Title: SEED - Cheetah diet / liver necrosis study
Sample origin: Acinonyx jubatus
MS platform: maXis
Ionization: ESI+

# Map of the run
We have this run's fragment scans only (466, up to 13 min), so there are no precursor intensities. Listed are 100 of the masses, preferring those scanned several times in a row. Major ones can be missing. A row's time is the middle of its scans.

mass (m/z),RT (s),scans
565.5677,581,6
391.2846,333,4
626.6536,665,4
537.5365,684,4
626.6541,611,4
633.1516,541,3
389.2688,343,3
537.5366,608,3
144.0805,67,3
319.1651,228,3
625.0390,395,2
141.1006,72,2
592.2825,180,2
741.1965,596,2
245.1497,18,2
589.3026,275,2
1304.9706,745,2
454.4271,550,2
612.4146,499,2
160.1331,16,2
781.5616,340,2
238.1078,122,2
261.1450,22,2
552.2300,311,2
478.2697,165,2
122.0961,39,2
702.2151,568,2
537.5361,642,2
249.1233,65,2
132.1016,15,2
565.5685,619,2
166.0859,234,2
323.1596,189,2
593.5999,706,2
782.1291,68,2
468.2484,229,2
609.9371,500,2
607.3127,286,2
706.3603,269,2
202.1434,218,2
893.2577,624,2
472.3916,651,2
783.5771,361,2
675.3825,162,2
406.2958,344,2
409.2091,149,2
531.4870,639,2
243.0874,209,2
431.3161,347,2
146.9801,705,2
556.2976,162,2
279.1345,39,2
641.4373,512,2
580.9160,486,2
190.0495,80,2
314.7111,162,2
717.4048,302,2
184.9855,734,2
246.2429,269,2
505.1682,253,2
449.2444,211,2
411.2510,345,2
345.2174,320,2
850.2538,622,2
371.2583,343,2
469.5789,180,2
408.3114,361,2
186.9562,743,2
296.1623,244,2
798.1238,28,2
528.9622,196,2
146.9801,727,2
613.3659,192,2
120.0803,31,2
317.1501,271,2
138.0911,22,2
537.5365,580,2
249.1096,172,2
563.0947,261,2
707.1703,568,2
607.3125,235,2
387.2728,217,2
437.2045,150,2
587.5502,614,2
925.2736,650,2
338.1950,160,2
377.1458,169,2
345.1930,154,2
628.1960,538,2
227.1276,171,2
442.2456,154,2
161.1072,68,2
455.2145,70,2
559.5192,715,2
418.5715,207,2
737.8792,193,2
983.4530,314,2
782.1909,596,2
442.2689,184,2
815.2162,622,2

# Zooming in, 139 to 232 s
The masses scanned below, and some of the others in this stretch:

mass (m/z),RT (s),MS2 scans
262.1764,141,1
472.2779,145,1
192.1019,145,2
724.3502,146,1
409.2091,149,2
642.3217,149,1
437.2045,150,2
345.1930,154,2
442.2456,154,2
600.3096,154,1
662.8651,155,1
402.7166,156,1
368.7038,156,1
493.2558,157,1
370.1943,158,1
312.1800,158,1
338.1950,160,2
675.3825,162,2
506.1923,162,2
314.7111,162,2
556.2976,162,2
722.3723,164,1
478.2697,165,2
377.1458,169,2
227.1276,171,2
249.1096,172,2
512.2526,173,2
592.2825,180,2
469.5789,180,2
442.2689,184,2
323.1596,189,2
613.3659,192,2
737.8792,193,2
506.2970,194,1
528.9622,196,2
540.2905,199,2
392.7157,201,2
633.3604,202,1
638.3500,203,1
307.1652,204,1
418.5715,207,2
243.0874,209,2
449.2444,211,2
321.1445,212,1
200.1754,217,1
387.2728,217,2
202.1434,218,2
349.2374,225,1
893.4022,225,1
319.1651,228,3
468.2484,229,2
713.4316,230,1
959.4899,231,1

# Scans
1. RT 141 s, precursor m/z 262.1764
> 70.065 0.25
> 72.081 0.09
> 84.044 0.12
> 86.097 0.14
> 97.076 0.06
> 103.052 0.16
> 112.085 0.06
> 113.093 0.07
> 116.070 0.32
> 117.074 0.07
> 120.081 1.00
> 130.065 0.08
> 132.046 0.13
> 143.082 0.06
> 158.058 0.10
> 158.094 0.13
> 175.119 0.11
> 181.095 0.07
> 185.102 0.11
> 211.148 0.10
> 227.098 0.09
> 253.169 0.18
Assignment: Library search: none. No formula scored well. Fragments with one fitting formula: 116.070 C5H10NO2+, 97.076 C5H9N2+, 84.044 C4H6NO+, 72.081 C4H10N+, 70.065 C4H8N+. Often a marker: 70.065 (proline immonium); isomers are possible.

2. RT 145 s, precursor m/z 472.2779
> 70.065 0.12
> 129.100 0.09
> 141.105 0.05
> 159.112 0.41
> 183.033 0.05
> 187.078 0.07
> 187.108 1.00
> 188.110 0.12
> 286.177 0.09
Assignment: Best ion formula, uncertain: C21H38N5O7+. Confidence 0.53.

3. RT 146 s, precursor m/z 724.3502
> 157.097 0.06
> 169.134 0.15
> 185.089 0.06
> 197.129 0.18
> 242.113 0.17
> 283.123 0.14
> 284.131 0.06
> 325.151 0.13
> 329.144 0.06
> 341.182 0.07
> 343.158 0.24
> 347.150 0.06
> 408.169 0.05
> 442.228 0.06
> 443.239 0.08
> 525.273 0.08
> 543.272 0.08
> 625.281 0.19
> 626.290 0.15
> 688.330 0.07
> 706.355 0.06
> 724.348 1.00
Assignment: Likely formula C32H49N7O12 ([M+H]+, ion C32H50N7O12+). Confidence 0.87.
Chance of each structure for C32H49N7O12 [M+H]+: 19% CC(C)C(N)C(=O)N1CCCC1C(=O)NC(CO)C(=O)NCC(=O)NC(C(=O)NC(C(=O)NC(Cc1ccc(O)cc1)C(=O)O)C(C)O)C(C)O (in silico); 81% not listed

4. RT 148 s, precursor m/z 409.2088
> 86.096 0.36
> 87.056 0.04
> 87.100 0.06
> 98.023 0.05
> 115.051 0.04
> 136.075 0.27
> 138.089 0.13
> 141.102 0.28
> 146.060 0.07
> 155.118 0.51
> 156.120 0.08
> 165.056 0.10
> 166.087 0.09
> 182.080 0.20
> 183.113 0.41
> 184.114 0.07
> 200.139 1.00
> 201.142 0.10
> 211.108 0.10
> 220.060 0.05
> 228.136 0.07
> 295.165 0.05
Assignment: [M+H]+ of C19H28N4O6; a weak lead is Asn-Leu-Tyr, CC(C)CC(NC(=O)C(N)CC(N)=O)C(=O)NC(Cc1ccc(O)cc1)C(=O)O or something close to it. Confidence 0.52. Class: Polypeptides.
Chance of each structure for C19H28N4O6 [M+H]+: 42% Asn-Leu-Tyr, CC(C)CC(NC(=O)C(N)CC(N)=O)C(=O)NC(Cc1ccc(O)cc1)C(=O)O; 10% Asn-Ile-Tyr, CCC(C)C(NC(=O)C(N)CC(N)=O)C(=O)NC(Cc1ccc(O)cc1)C(=O)O; 48% not listed

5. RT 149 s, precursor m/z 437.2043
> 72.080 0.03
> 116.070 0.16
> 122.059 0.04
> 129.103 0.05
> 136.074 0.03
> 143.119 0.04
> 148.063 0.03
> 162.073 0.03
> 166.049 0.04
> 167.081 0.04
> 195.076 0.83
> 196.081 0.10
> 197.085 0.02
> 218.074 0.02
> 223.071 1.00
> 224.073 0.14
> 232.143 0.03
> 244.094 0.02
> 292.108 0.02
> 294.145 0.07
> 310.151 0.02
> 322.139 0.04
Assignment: Best ion formula, uncertain: C20H29N4O7+. Confidence 0.58.

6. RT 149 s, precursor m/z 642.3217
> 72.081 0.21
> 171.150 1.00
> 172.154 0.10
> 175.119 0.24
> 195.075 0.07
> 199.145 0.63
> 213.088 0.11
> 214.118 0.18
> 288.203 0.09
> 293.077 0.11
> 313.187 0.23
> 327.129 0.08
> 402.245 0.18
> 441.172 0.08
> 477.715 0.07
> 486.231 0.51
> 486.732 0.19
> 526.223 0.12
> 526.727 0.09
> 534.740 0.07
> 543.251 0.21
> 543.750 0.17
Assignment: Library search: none. No formula scored well. Fragments with one fitting formula: 171.150 C9H19N2O+, 72.081 C4H10N+.

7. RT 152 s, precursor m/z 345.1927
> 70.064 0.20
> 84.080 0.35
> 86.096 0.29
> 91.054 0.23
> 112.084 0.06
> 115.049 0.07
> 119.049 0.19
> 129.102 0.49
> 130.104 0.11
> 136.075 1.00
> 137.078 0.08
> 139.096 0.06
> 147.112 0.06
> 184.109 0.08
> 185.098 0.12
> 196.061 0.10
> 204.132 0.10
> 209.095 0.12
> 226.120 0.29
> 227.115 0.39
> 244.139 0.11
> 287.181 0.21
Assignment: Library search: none. Ranked ion formulas (unconfirmed): C18H25N4O3+ 0.20. Fragments with one fitting formula: 129.102 C6H13N2O+, 91.054 C7H7+, 86.096 C5H12N+, 84.080 C5H10N+, 70.064 C4H8N+. Often a marker: 91.054 (benzyl or tropylium), 86.096 (leucine or isoleucine immonium), 84.080 (lysine or pipecolate immonium); isomers are possible.

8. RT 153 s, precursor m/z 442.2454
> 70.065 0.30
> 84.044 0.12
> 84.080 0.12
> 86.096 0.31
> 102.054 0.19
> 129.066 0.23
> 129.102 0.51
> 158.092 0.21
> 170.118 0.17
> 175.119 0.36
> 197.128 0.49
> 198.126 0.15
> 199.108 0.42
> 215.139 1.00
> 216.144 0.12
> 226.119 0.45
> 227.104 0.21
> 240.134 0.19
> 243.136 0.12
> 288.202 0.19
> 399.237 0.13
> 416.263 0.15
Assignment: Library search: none. No formula scored well. Precursor loses HNCO to 399.237. Fragments with one fitting formula: 170.118 C9H16NO2+, 102.054 C4H8NO2+, 86.096 C5H12N+, 84.080 C5H10N+, 70.065 C4H8N+. Often a marker: 86.096 (leucine or isoleucine immonium), 70.065 (proline immonium); isomers are possible.

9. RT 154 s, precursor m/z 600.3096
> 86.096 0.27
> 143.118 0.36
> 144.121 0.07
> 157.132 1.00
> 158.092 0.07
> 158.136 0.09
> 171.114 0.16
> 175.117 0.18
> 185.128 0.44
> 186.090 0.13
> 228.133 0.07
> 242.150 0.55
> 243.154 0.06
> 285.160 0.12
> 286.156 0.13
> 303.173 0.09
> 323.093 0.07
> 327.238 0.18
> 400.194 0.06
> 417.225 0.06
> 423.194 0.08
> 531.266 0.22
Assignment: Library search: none. No formula scored well. Fragments with one fitting formula: 143.118 C7H15N2O+, 86.096 C5H12N+. Often a marker: 86.096 (leucine or isoleucine immonium); isomers are possible.

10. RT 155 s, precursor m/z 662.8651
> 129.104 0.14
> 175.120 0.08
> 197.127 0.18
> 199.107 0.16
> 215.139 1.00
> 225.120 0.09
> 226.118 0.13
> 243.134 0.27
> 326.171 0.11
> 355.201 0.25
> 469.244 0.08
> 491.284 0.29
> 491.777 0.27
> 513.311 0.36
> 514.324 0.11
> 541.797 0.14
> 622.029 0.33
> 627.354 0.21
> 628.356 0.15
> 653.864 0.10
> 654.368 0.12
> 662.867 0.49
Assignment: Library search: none. No formula scored well.

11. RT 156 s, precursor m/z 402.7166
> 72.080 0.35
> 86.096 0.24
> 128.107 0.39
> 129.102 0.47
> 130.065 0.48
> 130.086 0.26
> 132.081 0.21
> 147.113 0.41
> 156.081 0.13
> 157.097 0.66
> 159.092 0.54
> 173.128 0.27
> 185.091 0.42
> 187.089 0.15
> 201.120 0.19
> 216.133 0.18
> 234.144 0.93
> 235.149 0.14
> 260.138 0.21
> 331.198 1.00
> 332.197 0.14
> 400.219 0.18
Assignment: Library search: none. No formula scored well. Fragments with one fitting formula: 159.092 C10H11N2+, 130.065 C9H8N+, 129.102 C6H13N2O+, 86.096 C5H12N+, 72.080 C4H10N+. Often a marker: 159.092 (tryptophan immonium), 130.065 (indole methylene), 86.096 (leucine or isoleucine immonium); isomers are possible.

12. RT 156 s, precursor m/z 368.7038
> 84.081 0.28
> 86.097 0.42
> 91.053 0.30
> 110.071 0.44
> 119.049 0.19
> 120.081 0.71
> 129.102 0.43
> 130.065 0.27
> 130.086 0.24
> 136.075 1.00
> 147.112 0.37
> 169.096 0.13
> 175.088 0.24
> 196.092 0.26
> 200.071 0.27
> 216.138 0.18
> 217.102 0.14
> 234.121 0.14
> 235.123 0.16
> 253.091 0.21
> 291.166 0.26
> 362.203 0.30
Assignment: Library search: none. No formula scored well. Fragments with one fitting formula: 147.112 C6H15N2O2+, 129.102 C6H13N2O+, 120.081 C8H10N+, 110.071 C5H8N3+, 86.097 C5H12N+. Often a marker: 120.081 (phenylalanine immonium), 110.071 (histidine immonium), 86.097 (leucine or isoleucine immonium); isomers are possible.

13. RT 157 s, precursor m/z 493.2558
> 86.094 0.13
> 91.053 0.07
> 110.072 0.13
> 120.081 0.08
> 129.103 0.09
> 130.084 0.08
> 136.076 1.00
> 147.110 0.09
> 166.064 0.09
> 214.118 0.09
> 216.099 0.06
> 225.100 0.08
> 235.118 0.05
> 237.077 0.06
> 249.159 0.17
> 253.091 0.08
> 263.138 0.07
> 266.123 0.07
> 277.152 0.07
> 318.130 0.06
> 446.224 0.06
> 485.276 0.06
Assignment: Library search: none. No formula scored well. Fragments with one fitting formula: 136.076 C8H10NO+, 120.081 C8H10N+, 91.053 C7H7+. Often a marker: 136.076 (tyrosine immonium); isomers are possible.

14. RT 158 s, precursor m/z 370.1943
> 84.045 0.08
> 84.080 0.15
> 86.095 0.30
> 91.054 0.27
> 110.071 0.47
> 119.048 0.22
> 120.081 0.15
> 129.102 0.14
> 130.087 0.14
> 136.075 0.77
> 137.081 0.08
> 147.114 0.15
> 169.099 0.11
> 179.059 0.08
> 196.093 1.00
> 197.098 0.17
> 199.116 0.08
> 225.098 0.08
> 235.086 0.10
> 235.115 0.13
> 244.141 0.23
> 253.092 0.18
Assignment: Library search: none. No formula scored well. Fragments with one fitting formula: 130.087 C6H12NO2+, 110.071 C5H8N3+, 91.054 C7H7+, 86.095 C5H12N+, 84.080 C5H10N+. Often a marker: 110.071 (histidine immonium), 91.054 (benzyl or tropylium), 86.095 (leucine or isoleucine immonium); isomers are possible.

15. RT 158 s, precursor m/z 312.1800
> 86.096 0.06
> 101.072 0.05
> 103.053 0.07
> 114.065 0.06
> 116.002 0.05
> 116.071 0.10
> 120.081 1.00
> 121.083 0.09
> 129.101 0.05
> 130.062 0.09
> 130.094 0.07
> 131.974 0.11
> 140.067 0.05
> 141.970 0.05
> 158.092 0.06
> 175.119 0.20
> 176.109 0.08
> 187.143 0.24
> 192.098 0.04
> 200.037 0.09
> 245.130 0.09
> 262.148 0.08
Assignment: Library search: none. Ranked ion formulas (unconfirmed): C16H26NO5+ 0.30. Fragments with one fitting formula: 120.081 C8H10N+, 116.071 C5H10NO2+, 114.065 C4H8N3O+, 103.053 C8H7+, 86.096 C5H12N+. Often a marker: 120.081 (phenylalanine immonium); isomers are possible.

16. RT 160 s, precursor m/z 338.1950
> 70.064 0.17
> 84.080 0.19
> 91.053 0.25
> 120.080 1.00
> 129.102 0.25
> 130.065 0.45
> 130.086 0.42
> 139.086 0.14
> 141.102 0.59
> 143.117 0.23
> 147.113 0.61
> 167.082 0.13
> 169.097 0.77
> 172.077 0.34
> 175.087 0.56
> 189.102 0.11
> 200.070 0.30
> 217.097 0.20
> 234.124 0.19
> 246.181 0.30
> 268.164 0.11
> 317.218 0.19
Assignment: Best ion formula, uncertain: C16H29NNaO5+. This ion alone may not settle the call. Confidence 0.53.

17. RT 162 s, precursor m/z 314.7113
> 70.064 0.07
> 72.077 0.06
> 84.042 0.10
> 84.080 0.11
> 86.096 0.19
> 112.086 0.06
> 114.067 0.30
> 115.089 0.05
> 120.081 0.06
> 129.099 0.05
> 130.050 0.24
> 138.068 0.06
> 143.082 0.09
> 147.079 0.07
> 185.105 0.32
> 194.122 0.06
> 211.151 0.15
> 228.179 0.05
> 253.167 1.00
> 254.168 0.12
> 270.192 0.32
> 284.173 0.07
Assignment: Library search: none. No formula scored well. Fragments with one fitting formula: 112.086 C5H10N3+, 86.096 C5H12N+, 84.080 C5H10N+, 70.064 C4H8N+. Often a marker: 86.096 (leucine or isoleucine immonium); isomers are possible.

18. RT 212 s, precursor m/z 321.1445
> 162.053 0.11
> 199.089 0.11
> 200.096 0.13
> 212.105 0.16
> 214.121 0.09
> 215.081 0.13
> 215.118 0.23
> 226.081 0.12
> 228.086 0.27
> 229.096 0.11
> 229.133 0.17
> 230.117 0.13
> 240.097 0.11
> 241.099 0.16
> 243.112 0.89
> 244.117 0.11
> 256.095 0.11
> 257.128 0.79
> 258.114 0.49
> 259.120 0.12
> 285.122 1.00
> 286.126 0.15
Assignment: Best ion formula, uncertain: C16H21N2O5+. This spectrum alone may not be enough to confirm it. Confidence 0.55.

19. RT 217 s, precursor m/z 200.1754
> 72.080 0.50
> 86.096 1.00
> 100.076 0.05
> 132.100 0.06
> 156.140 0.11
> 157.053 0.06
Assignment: Likely formula C10H21N3O ([M+H]+, ion C10H22N3O+). Confidence 0.72.
Chance of each structure for C10H21N3O [M+H]+: 10% 1,5,9-triazacyclotridecan-4-one, O=C1CCNCCCCNCCCN1; 90% not listed

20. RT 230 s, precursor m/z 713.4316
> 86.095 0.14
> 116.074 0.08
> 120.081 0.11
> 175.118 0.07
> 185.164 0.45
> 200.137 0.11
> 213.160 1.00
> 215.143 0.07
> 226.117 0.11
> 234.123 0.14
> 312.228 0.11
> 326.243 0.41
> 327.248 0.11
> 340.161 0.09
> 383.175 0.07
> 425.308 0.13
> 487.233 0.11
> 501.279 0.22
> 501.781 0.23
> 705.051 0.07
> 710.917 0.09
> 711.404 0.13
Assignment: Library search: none. No formula scored well. Fragments with one fitting formula: 120.081 C8H10N+, 86.095 C5H12N+.

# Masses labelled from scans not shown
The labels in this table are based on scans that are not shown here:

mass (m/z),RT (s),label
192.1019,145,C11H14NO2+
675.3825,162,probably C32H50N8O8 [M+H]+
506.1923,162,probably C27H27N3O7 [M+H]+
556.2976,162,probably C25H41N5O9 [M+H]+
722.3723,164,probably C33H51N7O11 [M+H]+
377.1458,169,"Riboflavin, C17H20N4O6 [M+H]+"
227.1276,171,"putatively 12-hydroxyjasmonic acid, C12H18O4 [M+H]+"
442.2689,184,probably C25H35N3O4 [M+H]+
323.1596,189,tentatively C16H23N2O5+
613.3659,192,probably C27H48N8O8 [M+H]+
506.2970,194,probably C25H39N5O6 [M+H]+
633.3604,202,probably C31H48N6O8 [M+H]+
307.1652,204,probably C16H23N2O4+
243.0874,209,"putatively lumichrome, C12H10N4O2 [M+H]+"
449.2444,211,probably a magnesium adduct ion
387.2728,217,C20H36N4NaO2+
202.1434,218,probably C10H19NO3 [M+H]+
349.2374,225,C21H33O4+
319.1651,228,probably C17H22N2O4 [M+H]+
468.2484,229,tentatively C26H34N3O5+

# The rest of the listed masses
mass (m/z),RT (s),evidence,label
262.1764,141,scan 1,unknown
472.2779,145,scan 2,tentatively C21H38N5O7+
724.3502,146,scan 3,probably C32H49N7O12 [M+H]+
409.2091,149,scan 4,"tentatively Asn-Leu-Tyr or an isomer, C19H28N4O6 [M+H]+"
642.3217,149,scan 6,unknown
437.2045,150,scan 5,tentatively C20H29N4O7+
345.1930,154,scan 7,unknown
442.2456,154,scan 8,unknown
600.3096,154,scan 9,unknown
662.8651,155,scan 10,unknown
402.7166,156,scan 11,unknown
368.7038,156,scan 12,unknown
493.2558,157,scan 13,unknown
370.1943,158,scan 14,unknown
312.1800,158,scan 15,unknown
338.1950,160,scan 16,tentatively C16H29NNaO5+
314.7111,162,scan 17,unknown
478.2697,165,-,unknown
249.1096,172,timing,probably [M+Na]+ of the molecule that gives 227.1276 (putatively 12-hydroxyjasmonic acid)
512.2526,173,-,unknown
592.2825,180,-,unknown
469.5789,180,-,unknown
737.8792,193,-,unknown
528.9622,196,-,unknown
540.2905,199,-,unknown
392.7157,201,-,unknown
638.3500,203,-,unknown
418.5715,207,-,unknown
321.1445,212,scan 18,tentatively C16H21N2O5+
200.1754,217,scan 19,probably C10H21N3O [M+H]+
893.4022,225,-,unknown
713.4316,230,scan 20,unknown
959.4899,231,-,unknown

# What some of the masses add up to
- At 171 s, 2 masses probably come from one molecule, putatively 12-hydroxyjasmonic acid (C12H18O4): 227.1276 [M+H]+ and 249.1096 [M+Na]+.